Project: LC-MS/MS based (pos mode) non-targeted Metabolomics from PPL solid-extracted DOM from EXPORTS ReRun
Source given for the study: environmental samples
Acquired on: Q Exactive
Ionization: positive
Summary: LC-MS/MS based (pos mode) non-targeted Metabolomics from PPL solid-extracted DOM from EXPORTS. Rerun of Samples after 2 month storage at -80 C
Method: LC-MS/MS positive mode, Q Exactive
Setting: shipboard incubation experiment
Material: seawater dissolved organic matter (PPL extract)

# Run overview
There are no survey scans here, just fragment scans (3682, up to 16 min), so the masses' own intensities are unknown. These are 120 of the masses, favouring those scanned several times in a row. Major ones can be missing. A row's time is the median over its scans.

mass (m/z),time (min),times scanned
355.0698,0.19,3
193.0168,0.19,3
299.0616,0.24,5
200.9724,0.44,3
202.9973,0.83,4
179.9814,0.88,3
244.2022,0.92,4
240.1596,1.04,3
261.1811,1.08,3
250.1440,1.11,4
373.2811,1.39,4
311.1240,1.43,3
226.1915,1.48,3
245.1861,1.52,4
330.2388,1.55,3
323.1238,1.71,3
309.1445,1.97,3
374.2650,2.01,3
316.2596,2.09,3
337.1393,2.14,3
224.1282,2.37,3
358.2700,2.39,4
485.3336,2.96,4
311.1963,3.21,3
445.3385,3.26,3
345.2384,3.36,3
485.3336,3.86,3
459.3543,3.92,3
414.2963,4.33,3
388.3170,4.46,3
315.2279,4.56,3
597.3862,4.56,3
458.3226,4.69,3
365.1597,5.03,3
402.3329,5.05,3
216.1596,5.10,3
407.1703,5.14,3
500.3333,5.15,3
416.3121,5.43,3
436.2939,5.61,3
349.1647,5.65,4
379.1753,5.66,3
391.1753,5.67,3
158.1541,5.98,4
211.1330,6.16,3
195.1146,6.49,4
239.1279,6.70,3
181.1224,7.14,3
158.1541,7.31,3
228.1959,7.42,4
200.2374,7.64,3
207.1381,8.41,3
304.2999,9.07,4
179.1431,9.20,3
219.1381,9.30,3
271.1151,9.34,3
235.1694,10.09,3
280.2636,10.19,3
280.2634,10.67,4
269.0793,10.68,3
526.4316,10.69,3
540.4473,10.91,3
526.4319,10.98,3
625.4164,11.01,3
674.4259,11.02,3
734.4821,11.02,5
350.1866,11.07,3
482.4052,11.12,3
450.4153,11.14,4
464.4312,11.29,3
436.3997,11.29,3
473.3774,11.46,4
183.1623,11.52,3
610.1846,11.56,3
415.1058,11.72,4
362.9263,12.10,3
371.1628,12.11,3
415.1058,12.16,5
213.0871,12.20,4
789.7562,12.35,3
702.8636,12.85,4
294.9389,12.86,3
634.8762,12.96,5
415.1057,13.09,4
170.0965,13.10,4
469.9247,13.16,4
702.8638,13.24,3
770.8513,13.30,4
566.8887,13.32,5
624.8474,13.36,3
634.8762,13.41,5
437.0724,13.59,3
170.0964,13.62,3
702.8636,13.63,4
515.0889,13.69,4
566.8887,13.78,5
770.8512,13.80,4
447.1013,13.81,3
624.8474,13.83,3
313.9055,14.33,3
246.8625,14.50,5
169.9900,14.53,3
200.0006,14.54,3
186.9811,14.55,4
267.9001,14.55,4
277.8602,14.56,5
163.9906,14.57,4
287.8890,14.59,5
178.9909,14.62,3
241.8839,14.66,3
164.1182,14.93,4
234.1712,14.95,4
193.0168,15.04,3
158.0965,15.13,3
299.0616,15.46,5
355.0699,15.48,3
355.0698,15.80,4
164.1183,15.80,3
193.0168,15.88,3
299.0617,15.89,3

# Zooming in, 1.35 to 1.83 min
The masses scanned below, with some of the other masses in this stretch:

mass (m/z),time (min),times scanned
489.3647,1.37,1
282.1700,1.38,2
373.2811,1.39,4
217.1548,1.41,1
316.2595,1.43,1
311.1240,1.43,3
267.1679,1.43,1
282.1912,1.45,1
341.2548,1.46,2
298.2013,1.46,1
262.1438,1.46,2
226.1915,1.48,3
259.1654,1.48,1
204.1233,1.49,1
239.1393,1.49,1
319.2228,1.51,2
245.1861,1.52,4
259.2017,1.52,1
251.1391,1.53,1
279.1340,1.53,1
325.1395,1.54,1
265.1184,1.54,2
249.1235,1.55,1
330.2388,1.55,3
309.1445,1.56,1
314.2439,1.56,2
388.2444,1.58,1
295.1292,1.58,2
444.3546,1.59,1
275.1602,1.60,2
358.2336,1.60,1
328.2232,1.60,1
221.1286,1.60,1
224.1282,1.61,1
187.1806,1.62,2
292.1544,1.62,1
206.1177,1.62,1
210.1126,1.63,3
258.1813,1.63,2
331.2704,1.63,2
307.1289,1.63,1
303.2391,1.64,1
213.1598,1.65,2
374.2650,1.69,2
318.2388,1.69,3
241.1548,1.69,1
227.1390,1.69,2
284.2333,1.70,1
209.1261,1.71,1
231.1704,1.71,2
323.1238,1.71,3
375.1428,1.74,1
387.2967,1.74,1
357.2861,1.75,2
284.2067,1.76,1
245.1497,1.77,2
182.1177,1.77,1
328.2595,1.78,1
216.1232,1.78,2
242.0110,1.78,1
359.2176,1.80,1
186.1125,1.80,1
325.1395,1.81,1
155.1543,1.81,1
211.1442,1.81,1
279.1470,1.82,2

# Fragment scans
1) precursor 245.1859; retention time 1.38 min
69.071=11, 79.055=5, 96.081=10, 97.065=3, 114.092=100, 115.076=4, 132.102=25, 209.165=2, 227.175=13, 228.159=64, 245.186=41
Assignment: Ion formula C12H25N2O3+; adduct and structure open. (p = 1.00). Likely class: Fatty Acyls.
Peak formulas, by exact mass: 69.071 C5H9+ (C7H16N2O3 lost); 79.055 C6H7+; 96.081 C6H10N+ (C6H15NO3 lost); 114.092 C6H12NO+ (C6H13NO2 lost); 132.102 C6H14NO2+ (C6H11NO lost); 227.175 C12H23N2O2+ (H2O lost); 228.159 C12H22NO3+ (NH3 lost); 245.186 C12H25N2O3+ (precursor)

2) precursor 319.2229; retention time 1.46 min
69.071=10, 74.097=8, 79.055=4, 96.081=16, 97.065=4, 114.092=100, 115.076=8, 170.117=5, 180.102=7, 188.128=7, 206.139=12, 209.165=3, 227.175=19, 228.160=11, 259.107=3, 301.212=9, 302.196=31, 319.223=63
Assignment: C15H31N2O5+; most likely C15H30N2O5 as [M+H]+. No structure assigned. (p = 0.99). Likely class: Fatty Acyls.
Peak formulas, by exact mass: 69.071 C5H9+; 74.097 C4H12N+; 96.081 C6H10N+; 114.092 C6H12NO+; 115.076 C6H11O2+; 170.117 C9H16NO2+ (C6H15NO3 lost); 188.128 C9H18NO3+ (C6H13NO2 lost); 206.139 C9H20NO4+ (C6H11NO lost); 227.175 C12H23N2O2+ (C3H8O3 lost); 228.160 C12H22NO3+ (C3H9NO2 lost); 302.196 C15H28NO5+ (NH3 lost); 319.223 C15H31N2O5+ (precursor)
Chance of each structure for C15H30N2O5 [M+H]+: NCCCCCC(=O)NCCCCCC(=O)OCC(O)CO (in silico) (0.21); none of these (0.79)

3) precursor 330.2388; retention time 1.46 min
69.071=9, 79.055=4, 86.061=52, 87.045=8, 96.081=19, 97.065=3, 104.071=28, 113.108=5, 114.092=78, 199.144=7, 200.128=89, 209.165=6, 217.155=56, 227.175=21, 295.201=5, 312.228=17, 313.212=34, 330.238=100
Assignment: C16H32N3O4+; most likely C16H31N3O4 as [M+H]+. No structure assigned. (p = 1.00). Likely class: Carboxylic acids and derivatives.
Peak formulas, by exact mass: 69.071 C5H9+; 79.055 C6H7+; 86.061 C4H8NO+; 87.045 C4H7O2+; 96.081 C6H10N+; 104.071 C4H10NO2+; 113.108 C6H13N2+; 114.092 C6H12NO+; 199.144 C10H19N2O2+ (C6H13NO2 lost); 200.128 C10H18NO3+ (C6H14N2O lost); 209.165 C12H21N2O+ (C4H11NO3 lost); 217.155 C10H21N2O3+ (C6H11NO lost); 227.175 C12H23N2O2+ (C4H9NO2 lost); 330.238 C16H32N3O4+ (precursor)
Chance of each structure for C16H31N3O4 [M+H]+: NCCCCCC(=O)NCCCCCC(=O)NCCCC(=O)O (in silico) (0.21); none of these (0.79)

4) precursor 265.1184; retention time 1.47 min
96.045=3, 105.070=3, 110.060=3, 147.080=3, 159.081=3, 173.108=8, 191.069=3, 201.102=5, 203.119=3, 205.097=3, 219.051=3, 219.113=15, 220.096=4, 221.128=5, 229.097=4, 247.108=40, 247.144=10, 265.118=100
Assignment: Ion formula C13H17N2O4+; adduct and structure open. (p = 0.99).
Peak formulas, by exact mass: 96.045 C5H6NO+ (C8H11NO3 lost); 105.070 C8H9+ (C5H8N2O4 lost); 110.060 C6H8NO+ (C7H9NO3 lost); 147.080 C10H11O+ (C3H6N2O3 lost); 159.081 C11H11O+ (C2H6N2O3 lost); 173.108 C11H13N2+ (C2H4O4 lost); 201.102 C12H13N2O+ (CH2O2 + H2O lost); 203.119 C12H15N2O+ (CH2O3 lost); 205.097 C11H13N2O2+ (C2H4O2 lost); 219.113 C12H15N2O2+ (CH2O2 lost); 229.097 C13H13N2O2+ (2 H2O lost); 247.108 C13H15N2O3+ (H2O lost); 265.118 C13H17N2O4+ (precursor)

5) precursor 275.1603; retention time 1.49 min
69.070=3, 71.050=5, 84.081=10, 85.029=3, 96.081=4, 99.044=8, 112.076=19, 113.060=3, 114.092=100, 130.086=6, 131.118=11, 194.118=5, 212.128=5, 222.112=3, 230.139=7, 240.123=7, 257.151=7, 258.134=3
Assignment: C12H23N2O5+; most likely C12H22N2O5 as [M+H]+. No structure assigned. (p = 0.81).
Peak formulas, by exact mass: 71.050 C4H7O+; 84.081 C5H10N+ (C7H13NO5 lost); 96.081 C6H10N+ (C6H13NO5 lost); 99.044 C5H7O2+ (C7H16N2O3 lost); 112.076 C6H10NO+ (C6H13NO4 lost); 114.092 C6H12NO+ (C6H11NO4 lost); 130.086 C6H12NO2+ (C6H11NO3 lost); 131.118 C6H15N2O+ (C6H8O4 lost); 194.118 C11H16NO2+; 212.128 C11H18NO3+ (CH5NO2 lost); 230.139 C11H20NO4+ (CH3NO lost); 257.151 C12H21N2O4+ (H2O lost)
Chance of each structure for C12H22N2O5 [M+H]+: 2-(6-aminohexanoylamino)hexanedioic acid, NCCCCCC(=O)NC(CCCC(=O)O)C(=O)O (0.10); CC(=O)NCCCCNC(CCCC(=O)O)C(=O)O (0.10); none of these (0.80)

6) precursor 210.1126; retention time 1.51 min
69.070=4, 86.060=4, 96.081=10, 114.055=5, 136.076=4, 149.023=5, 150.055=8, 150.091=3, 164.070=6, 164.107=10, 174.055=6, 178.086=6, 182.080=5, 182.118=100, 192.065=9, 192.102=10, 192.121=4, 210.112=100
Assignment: Ion formula C11H16NO3+; adduct and structure open. (p = 1.00).
Peak formulas, by exact mass: 69.070 C5H9+ (C6H7NO3 lost); 96.081 C6H10N+ (C5H6O3 lost); 114.055 C5H8NO2+ (C6H8O lost); 150.055 C8H8NO2+ (C3H8O lost); 164.070 C9H10NO2+ (C2H6O lost); 164.107 C10H14NO+ (CH2O2 lost); 182.118 C10H16NO2+ (CO lost); 192.102 C11H14NO2+ (H2O lost); 210.112 C11H16NO3+ (precursor)

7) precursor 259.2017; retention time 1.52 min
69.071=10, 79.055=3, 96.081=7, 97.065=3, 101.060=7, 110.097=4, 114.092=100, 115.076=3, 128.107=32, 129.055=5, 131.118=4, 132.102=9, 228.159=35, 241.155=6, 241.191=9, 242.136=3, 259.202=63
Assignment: C13H27N2O3+; most likely C13H26N2O3 as [M+H]+. No structure assigned. (p = 0.99). Likely class: Fatty Acyls.
Peak formulas, by exact mass: 69.071 C5H9+ (C8H18N2O3 lost); 96.081 C6H10N+ (C7H17NO3 lost); 101.060 C5H9O2+ (C8H18N2O lost); 110.097 C7H12N+ (C6H15NO3 lost); 114.092 C6H12NO+ (C7H15NO2 lost); 128.107 C7H14NO+ (C6H13NO2 lost); 129.055 C6H9O3+ (C7H18N2 lost); 131.118 C6H15N2O+ (C7H12O2 lost); 132.102 C6H14NO2+ (C7H13NO lost); 228.159 C12H22NO3+ (CH5N lost); 241.191 C13H25N2O2+ (H2O lost); 259.202 C13H27N2O3+ (precursor)

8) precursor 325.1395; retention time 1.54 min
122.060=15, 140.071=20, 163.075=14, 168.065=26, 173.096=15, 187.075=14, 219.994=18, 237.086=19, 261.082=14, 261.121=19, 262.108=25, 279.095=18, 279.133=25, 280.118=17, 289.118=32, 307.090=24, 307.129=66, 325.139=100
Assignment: Ion formula C15H21N2O6+; adduct and structure open. (p = 0.99).
Peak formulas, by exact mass: 122.060 C7H8NO+; 140.071 C7H10NO2+ (C8H11NO4 lost); 163.075 C10H11O2+ (C5H10N2O4 lost); 168.065 C8H10NO3+ (C7H11NO3 lost); 173.096 C12H13O+ (C3H8N2O5 lost); 187.075 C12H11O2+ (C3H10N2O4 lost); 262.108 C14H16NO4+ (CH5NO2 lost); 307.129 C15H19N2O5+ (H2O lost); 325.139 C15H21N2O6+ (precursor)

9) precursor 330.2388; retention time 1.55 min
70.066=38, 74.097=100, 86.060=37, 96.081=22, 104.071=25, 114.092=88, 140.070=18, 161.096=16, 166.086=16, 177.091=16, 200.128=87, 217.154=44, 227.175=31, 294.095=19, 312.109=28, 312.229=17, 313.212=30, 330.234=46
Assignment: C16H32N3O4+; most likely C16H31N3O4 as [M+H]+. No structure assigned. (p = 0.94).
Peak formulas, by exact mass: 70.066 C4H8N+; 74.097 C4H12N+; 86.060 C4H8NO+; 96.081 C6H10N+; 104.071 C4H10NO2+; 114.092 C6H12NO+; 140.070 C7H10NO2+ (C9H22N2O2 lost); 161.096 C11H13O+; 166.086 C9H12NO2+; 177.091 C11H13O2+; 200.128 C10H18NO3+ (C6H14N2O lost); 217.154 C10H21N2O3+ (C6H11NO lost); 312.229 C16H30N3O3+ (H2O lost); 313.212 C16H29N2O4+ (NH3 lost)
Chance of each structure for C16H31N3O4 [M+H]+: NCCCCCC(=O)NCCCCCC(=O)NCCCC(=O)O (in silico) (0.23); none of these (0.77)

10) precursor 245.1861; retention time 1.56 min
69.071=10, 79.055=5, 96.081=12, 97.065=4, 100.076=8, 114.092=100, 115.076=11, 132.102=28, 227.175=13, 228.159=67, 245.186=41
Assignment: Tentatively N-(6-aminohexanoyl)-6-aminohexanoic acid, NCCCCCC(=O)NCCCCCC(=O)O (C12H24N2O3, [M+H]+). (p = 0.59). Likely class: Fatty Acyls.
Peak formulas, by exact mass: 69.071 C5H9+ (C7H16N2O3 lost); 79.055 C6H7+; 96.081 C6H10N+ (C6H15NO3 lost); 100.076 C5H10NO+ (C7H15NO2 lost); 114.092 C6H12NO+ (C6H13NO2 lost); 115.076 C6H11O2+ (C6H14N2O lost); 132.102 C6H14NO2+ (C6H11NO lost); 227.175 C12H23N2O2+ (H2O lost); 228.159 C12H22NO3+ (NH3 lost); 245.186 C12H25N2O3+ (precursor)
Chance of each structure for C12H24N2O3 [M+H]+: N-(6-aminohexanoyl)-6-aminohexanoic acid, NCCCCCC(=O)NCCCCCC(=O)O (0.59); none of these (0.41)

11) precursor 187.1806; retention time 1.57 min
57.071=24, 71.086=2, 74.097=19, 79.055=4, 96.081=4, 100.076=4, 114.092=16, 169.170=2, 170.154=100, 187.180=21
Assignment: C10H23N2O+; most likely C10H22N2O as [M+H]+. No structure assigned. (p = 0.98).
Peak formulas, by exact mass: 57.071 C4H9+ (C6H14N2O lost); 74.097 C4H12N+ (C6H11NO lost); 79.055 C6H7+; 100.076 C5H10NO+ (C5H13N lost); 114.092 C6H12NO+ (C4H11N lost); 170.154 C10H20NO+ (NH3 lost); 187.180 C10H23N2O+ (precursor)

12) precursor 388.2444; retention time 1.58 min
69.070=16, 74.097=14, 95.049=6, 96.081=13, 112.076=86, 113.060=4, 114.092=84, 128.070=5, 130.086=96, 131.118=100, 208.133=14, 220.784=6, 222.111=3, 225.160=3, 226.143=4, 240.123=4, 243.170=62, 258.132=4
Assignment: Ion formula probably C18H34N3O6+. (p = 0.82).
Peak formulas, by exact mass: 69.070 C5H9+; 74.097 C4H12N+; 95.049 C6H7O+; 96.081 C6H10N+; 112.076 C6H10NO+; 113.060 C6H9O2+; 114.092 C6H12NO+; 128.070 C6H10NO2+; 130.086 C6H12NO2+; 131.118 C6H15N2O+; 208.133 C12H18NO2+ (C6H16N2O4 lost); 243.170 C12H23N2O3+ (C6H11NO3 lost)

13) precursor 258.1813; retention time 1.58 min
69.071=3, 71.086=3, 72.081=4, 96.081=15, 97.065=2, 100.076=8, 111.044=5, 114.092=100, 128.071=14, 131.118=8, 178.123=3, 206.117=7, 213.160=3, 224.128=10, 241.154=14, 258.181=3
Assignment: Ion formula C12H24N3O3+; adduct and structure open. (p = 1.00). Likely class: Fatty Acyls.
Peak formulas, by exact mass: 96.081 C6H10N+ (C6H14N2O3 lost); 100.076 C5H10NO+ (C7H14N2O2 lost); 111.044 C6H7O2+ (C6H17N3O lost); 114.092 C6H12NO+ (C6H12N2O2 lost); 128.071 C6H10NO2+ (C6H14N2O lost); 131.118 C6H15N2O+ (C6H9NO2 lost); 241.154 C12H21N2O3+ (NH3 lost); 258.181 C12H24N3O3+ (precursor)

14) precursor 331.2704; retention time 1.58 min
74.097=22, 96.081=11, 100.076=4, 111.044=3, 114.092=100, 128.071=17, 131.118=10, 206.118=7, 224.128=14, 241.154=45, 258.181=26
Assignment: Ion formula C16H35N4O3+; adduct and structure open. This ion alone may not settle the call. (p = 0.92).
Peak formulas, by exact mass: 74.097 C4H12N+; 96.081 C6H10N+; 100.076 C5H10NO+; 114.092 C6H12NO+; 128.071 C6H10NO2+; 131.118 C6H15N2O+; 258.181 C12H24N3O3+ (C4H11N lost)

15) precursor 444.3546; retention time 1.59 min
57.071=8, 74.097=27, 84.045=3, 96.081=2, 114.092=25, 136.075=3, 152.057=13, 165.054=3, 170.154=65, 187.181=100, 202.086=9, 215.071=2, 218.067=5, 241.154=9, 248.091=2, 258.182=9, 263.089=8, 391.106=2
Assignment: Fragments with one fitting formula: 170.154 C10H20NO+, 114.092 C6H12NO+, 74.097 C4H12N+.

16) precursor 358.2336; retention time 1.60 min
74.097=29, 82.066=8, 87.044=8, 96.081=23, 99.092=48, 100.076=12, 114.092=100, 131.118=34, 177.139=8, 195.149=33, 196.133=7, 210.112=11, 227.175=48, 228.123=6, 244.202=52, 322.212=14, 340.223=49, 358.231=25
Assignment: C17H32N3O5+; most likely C17H31N3O5 as [M+H]+. No structure assigned. (p = 0.85).
Peak formulas, by exact mass: 74.097 C4H12N+; 82.066 C5H8N+; 87.044 C4H7O2+; 96.081 C6H10N+; 99.092 C5H11N2+; 100.076 C5H10NO+; 114.092 C6H12NO+; 131.118 C6H15N2O+; 177.139 C11H17N2+ (C6H15NO5 lost); 195.149 C11H19N2O+ (C6H13NO4 lost); 196.133 C11H18NO2+ (C6H14N2O3 lost); 210.112 C11H16NO3+ (C6H16N2O2 lost); 227.175 C12H23N2O2+ (C5H9NO3 lost); 228.123 C11H18NO4+ (C6H14N2O lost); 358.231 C17H32N3O5+ (precursor)

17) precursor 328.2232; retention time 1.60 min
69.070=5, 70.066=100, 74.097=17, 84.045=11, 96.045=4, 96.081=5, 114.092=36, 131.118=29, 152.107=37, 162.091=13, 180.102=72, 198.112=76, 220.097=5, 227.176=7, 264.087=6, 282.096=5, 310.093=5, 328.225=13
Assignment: Ion formula probably C16H30N3O4+. (p = 0.83).
Peak formulas, by exact mass: 69.070 C5H9+; 70.066 C4H8N+; 74.097 C4H12N+; 84.045 C4H6NO+; 96.045 C5H6NO+; 96.081 C6H10N+; 114.092 C6H12NO+; 131.118 C6H15N2O+ (C10H15NO3 lost); 152.107 C9H14NO+ (C7H16N2O3 lost); 162.091 C10H12NO+; 180.102 C10H14NO2+ (C6H16N2O2 lost); 198.112 C10H16NO3+ (C6H14N2O lost); 227.176 C12H23N2O2+ (C4H7NO2 lost); 328.225 C16H30N3O4+ (precursor)

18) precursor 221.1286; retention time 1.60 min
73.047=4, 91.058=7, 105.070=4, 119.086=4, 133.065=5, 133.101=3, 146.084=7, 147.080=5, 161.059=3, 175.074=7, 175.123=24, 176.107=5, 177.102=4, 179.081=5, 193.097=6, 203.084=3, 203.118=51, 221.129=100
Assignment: C12H17N2O2+; most likely C12H16N2O2 as [M+H]+. No structure assigned. (p = 0.82).
Peak formulas, by exact mass: 105.070 C8H9+ (C4H8N2O2 lost); 119.086 C9H11+ (C3H6N2O2 lost); 133.065 C9H9O+ (C3H8N2O lost); 133.101 C10H13+ (C2H4N2O2 lost); 146.084 C9H10N2+•; 147.080 C10H11O+ (C2H6N2O lost); 175.123 C11H15N2+ (CH2O2 lost); 176.107 C11H14NO+ (CH3NO lost); 177.102 C10H13N2O+ (C2H4O lost); 179.081 C9H11N2O2+ (C3H6 lost); 193.097 C10H13N2O2+ (C2H4 lost); 203.118 C12H15N2O+ (H2O lost); 221.129 C12H17N2O2+ (precursor)

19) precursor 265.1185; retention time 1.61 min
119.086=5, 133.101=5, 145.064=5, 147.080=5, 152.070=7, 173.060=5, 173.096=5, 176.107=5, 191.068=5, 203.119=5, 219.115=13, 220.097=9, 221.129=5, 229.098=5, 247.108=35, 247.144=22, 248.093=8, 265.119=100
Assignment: Ion formula C13H17N2O4+; adduct and structure open. (p = 0.99).
Peak formulas, by exact mass: 119.086 C9H11+ (C4H6N2O4 lost); 133.101 C10H13+ (C3H4N2O4 lost); 145.064 C10H9O+ (C3H8N2O3 lost); 147.080 C10H11O+ (C3H6N2O3 lost); 152.070 C8H10NO2+ (C5H7NO2 lost); 173.060 C11H9O2+ (C2H8N2O2 lost); 173.096 C12H13O+ (CH4N2O3 lost); 176.107 C11H14NO+ (C2H3NO3 lost); 203.119 C12H15N2O+ (CH2O3 lost); 220.097 C12H14NO3+ (CH3NO lost); 221.129 C12H17N2O2+ (CO2 lost); 229.098 C13H13N2O2+ (2 H2O lost); 247.108 C13H15N2O3+ (H2O lost); 248.093 C13H14NO4+ (NH3 lost); 265.119 C13H17N2O4+ (precursor)

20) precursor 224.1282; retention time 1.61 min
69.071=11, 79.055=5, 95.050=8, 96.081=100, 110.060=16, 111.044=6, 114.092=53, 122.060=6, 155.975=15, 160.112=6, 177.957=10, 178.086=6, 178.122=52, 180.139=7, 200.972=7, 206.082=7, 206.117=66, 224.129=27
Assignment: Ion formula C12H18NO3+; adduct and structure open. (p = 1.00).
Peak formulas, by exact mass: 69.071 C5H9+ (C7H9NO3 lost); 79.055 C6H7+ (C6H11NO3 lost); 95.050 C6H7O+ (C6H11NO2 lost); 96.081 C6H10N+ (C6H8O3 lost); 110.060 C6H8NO+ (C6H10O2 lost); 111.044 C6H7O2+ (C6H11NO lost); 114.092 C6H12NO+ (C6H6O2 lost); 122.060 C7H8NO+ (C5H10O2 lost); 160.112 C11H14N+ (CH2O2 + H2O lost); 180.139 C11H18NO+ (CO2 lost); 206.117 C12H16NO2+ (H2O lost); 224.129 C12H18NO3+ (precursor)

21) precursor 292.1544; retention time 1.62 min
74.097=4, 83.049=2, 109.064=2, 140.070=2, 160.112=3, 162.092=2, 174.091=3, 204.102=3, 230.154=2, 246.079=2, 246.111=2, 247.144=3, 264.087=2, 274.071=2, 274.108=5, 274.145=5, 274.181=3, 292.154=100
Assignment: Ion formula C16H22NO4+; adduct and structure open. (p = 0.93).
Peak formulas, by exact mass: 74.097 C4H12N+; 83.049 C5H7O+; 109.064 C7H9O+ (C9H13NO3 lost); 140.070 C7H10NO2+ (C9H12O2 lost); 160.112 C11H14N+ (C5H8O4 lost); 162.092 C10H12NO+ (C6H10O3 lost); 174.091 C11H12NO+ (C5H10O3 lost); 204.102 C12H14NO2+ (C4H8O2 lost); 274.145 C16H20NO3+ (H2O lost); 292.154 C16H22NO4+ (precursor)

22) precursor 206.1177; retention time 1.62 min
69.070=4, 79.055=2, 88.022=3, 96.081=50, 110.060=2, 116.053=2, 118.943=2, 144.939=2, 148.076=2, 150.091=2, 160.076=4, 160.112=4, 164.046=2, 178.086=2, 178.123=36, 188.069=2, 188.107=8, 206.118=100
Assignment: Ion formula C12H16NO2+; adduct and structure open. (p = 0.99).
Peak formulas, by exact mass: 69.070 C5H9+ (C7H7NO2 lost); 79.055 C6H7+ (C6H9NO2 lost); 96.081 C6H10N+ (C6H6O2 lost); 148.076 C9H10NO+ (C3H6O lost); 150.091 C9H12NO+ (C3H4O lost); 160.076 C10H10NO+ (C2H6O lost); 160.112 C11H14N+ (CH2O2 lost); 178.086 C10H12NO2+ (C2H4 lost); 178.123 C11H16NO+ (CO lost); 188.107 C12H14NO+ (H2O lost); 206.118 C12H16NO2+ (precursor)

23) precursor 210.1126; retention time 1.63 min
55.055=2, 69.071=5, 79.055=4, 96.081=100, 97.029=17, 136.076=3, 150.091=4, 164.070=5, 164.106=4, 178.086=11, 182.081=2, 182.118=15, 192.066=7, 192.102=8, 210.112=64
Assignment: Ion formula C11H16NO3+; adduct and structure open. (p = 0.99).
Peak formulas, by exact mass: 69.071 C5H9+ (C6H7NO3 lost); 96.081 C6H10N+ (C5H6O3 lost); 97.029 C5H5O2+ (C6H11NO lost); 150.091 C9H12NO+ (C2H4O2 lost); 164.070 C9H10NO2+ (C2H6O lost); 178.086 C10H12NO2+ (CH4O lost); 182.118 C10H16NO2+ (CO lost); 192.102 C11H14NO2+ (H2O lost); 210.112 C11H16NO3+ (precursor)

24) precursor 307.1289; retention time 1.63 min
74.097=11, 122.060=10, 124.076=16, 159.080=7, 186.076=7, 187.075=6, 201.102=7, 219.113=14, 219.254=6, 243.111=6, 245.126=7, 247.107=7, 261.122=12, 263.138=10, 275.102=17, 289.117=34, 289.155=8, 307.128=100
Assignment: Ion formula probably C15H19N2O5+.

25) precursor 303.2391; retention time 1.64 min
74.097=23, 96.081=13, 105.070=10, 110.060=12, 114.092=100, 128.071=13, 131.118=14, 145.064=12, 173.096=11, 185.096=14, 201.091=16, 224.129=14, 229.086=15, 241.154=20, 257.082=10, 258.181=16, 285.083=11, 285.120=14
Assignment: Mass differences fit C2H7N to 258.181. Fragments with one fitting formula: 131.118 C6H15N2O+, 128.071 C6H10NO2+, 114.092 C6H12NO+, 110.060 C6H8NO+, 96.081 C6H10N+, 74.097 C4H12N+. Candidate ion formulas, none certain: C14H31N4O3+, score 0.10.

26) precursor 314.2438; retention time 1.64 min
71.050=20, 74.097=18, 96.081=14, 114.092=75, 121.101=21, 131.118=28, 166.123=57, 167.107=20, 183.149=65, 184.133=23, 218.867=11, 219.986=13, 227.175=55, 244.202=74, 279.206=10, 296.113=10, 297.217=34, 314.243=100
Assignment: Mass differences fit NH3 to 297.217. Fragments with one fitting formula: 166.123 C10H16NO+, 131.118 C6H15N2O+, 121.101 C9H13+, 114.092 C6H12NO+, 96.081 C6H10N+, 74.097 C4H12N+.

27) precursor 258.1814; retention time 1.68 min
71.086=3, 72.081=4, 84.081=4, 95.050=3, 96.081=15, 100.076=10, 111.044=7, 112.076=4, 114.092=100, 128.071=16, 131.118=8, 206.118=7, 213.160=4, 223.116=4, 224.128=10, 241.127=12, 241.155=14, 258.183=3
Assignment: Ion formula C12H24N3O3+; adduct and structure open. (p = 1.00).
Peak formulas, by exact mass: 96.081 C6H10N+ (C6H14N2O3 lost); 100.076 C5H10NO+ (C7H14N2O2 lost); 111.044 C6H7O2+ (C6H17N3O lost); 114.092 C6H12NO+ (C6H12N2O2 lost); 128.071 C6H10NO2+ (C6H14N2O lost); 131.118 C6H15N2O+ (C6H9NO2 lost); 241.155 C12H21N2O3+ (NH3 lost); 258.183 C12H24N3O3+ (precursor)

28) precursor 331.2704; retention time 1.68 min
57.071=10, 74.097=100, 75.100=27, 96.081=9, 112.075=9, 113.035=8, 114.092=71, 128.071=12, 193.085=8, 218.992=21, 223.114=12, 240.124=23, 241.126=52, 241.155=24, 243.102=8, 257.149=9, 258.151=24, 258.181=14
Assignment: Ion formula probably C16H35N4O3+. This ion alone may not settle the call. (p = 0.89).
Peak formulas, by exact mass: 57.071 C4H9+; 74.097 C4H12N+; 96.081 C6H10N+; 112.075 C6H10NO+; 113.035 C4H5N2O2+; 114.092 C6H12NO+; 128.071 C6H10NO2+; 258.181 C12H24N3O3+ (C4H11N lost)

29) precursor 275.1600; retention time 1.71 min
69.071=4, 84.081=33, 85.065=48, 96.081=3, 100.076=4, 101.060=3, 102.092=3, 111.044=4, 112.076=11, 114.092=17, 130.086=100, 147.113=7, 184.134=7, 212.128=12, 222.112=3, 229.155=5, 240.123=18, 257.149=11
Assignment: Ion formula C12H23N2O5+; adduct and structure open. (p = 1.00). Likely class: Carboxylic acids and derivatives.
Peak formulas, by exact mass: 84.081 C5H10N+ (C7H13NO5 lost); 85.065 C5H9O+ (C7H14N2O4 lost); 111.044 C6H7O2+ (C6H16N2O3 lost); 112.076 C6H10NO+ (C6H13NO4 lost); 114.092 C6H12NO+ (C6H11NO4 lost); 130.086 C6H12NO2+ (C6H11NO3 lost); 147.113 C6H15N2O2+ (C6H8O3 lost); 184.134 C10H18NO2+ (C2H5NO3 lost); 212.128 C11H18NO3+ (CH5NO2 lost); 229.155 C11H21N2O3+ (CH2O2 lost); 240.123 C12H18NO4+ (H2O + NH3 lost)

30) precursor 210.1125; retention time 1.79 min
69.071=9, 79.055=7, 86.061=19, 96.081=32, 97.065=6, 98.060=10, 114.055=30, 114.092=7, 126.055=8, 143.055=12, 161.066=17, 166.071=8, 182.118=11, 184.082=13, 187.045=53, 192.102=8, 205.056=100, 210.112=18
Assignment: Ion formula probably C11H16NO3+. Some main peaks are unassigned, so the spectrum may be mixed.

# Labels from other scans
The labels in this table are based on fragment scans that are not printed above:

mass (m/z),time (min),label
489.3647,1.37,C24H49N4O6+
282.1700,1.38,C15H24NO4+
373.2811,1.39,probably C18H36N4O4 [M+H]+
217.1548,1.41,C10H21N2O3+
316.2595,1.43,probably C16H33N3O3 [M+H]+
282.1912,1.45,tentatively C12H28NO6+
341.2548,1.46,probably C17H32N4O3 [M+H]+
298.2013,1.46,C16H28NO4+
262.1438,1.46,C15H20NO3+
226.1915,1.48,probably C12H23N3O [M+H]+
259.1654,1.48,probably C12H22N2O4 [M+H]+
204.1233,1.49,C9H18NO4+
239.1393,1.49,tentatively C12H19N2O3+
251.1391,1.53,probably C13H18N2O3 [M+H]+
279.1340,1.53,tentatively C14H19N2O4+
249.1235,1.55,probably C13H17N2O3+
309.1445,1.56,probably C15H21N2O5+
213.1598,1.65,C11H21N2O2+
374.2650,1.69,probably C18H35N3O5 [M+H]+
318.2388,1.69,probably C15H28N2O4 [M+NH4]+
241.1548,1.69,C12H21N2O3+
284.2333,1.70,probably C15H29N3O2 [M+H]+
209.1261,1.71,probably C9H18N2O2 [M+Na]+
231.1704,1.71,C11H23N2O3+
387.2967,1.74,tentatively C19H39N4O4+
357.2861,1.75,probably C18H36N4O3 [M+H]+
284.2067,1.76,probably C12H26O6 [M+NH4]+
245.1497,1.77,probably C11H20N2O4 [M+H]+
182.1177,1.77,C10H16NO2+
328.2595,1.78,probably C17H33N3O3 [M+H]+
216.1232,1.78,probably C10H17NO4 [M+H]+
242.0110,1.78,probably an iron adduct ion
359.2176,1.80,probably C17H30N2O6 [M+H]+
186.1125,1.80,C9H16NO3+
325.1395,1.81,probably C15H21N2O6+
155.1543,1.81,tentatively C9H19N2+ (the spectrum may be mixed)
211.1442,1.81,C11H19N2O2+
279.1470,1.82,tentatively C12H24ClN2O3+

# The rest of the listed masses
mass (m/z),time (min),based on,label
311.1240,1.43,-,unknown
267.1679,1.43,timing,"probably [M+Na]+ of the molecule that gives 245.1861 (tentatively N-(6-aminohexanoyl)-6-aminohexanoic acid), usually a lab contaminant"
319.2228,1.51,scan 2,probably C15H30N2O5 [M+H]+
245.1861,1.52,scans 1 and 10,"tentatively N-(6-aminohexanoyl)-6-aminohexanoic acid, C12H24N2O3 [M+H]+, usually a lab contaminant"
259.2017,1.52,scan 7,probably C13H26N2O3 [M+H]+
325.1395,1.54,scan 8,C15H21N2O6+
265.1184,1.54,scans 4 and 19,C13H17N2O4+
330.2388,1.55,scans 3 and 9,probably C16H31N3O4 [M+H]+
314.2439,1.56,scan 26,unknown
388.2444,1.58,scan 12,tentatively C18H34N3O6+
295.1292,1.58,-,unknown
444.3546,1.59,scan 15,unknown
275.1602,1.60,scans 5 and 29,probably C12H22N2O5 [M+H]+
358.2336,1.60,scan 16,probably C17H31N3O5 [M+H]+
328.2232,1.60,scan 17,tentatively C16H30N3O4+
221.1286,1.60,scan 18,probably C12H16N2O2 [M+H]+
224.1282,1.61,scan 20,C12H18NO3+
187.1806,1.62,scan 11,probably C10H22N2O [M+H]+
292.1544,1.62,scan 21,C16H22NO4+
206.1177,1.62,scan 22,C12H16NO2+
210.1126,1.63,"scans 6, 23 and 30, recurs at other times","C11H16NO3+ (perhaps background, or a peak's tail)"
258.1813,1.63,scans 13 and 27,C12H24N3O3+
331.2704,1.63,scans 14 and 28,probably C16H35N4O3+
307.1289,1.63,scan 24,tentatively C15H19N2O5+
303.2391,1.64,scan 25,unknown
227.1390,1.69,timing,probably [M+H-H2O]+ of the molecule that gives 245.1497 (C11H20N2O4)
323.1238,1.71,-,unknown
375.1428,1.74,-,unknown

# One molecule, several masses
- At 1.52 min, 2 masses probably come from one molecule, tentatively N-(6-aminohexanoyl)-6-aminohexanoic acid (C12H24N2O3), usually a lab contaminant: 245.1861 [M+H]+ and 267.1679 [M+Na]+.
- At 1.77 min, 2 masses probably come from one molecule, C11H20N2O4: 245.1497 [M+H]+ and 227.1390 [M+H-H2O]+.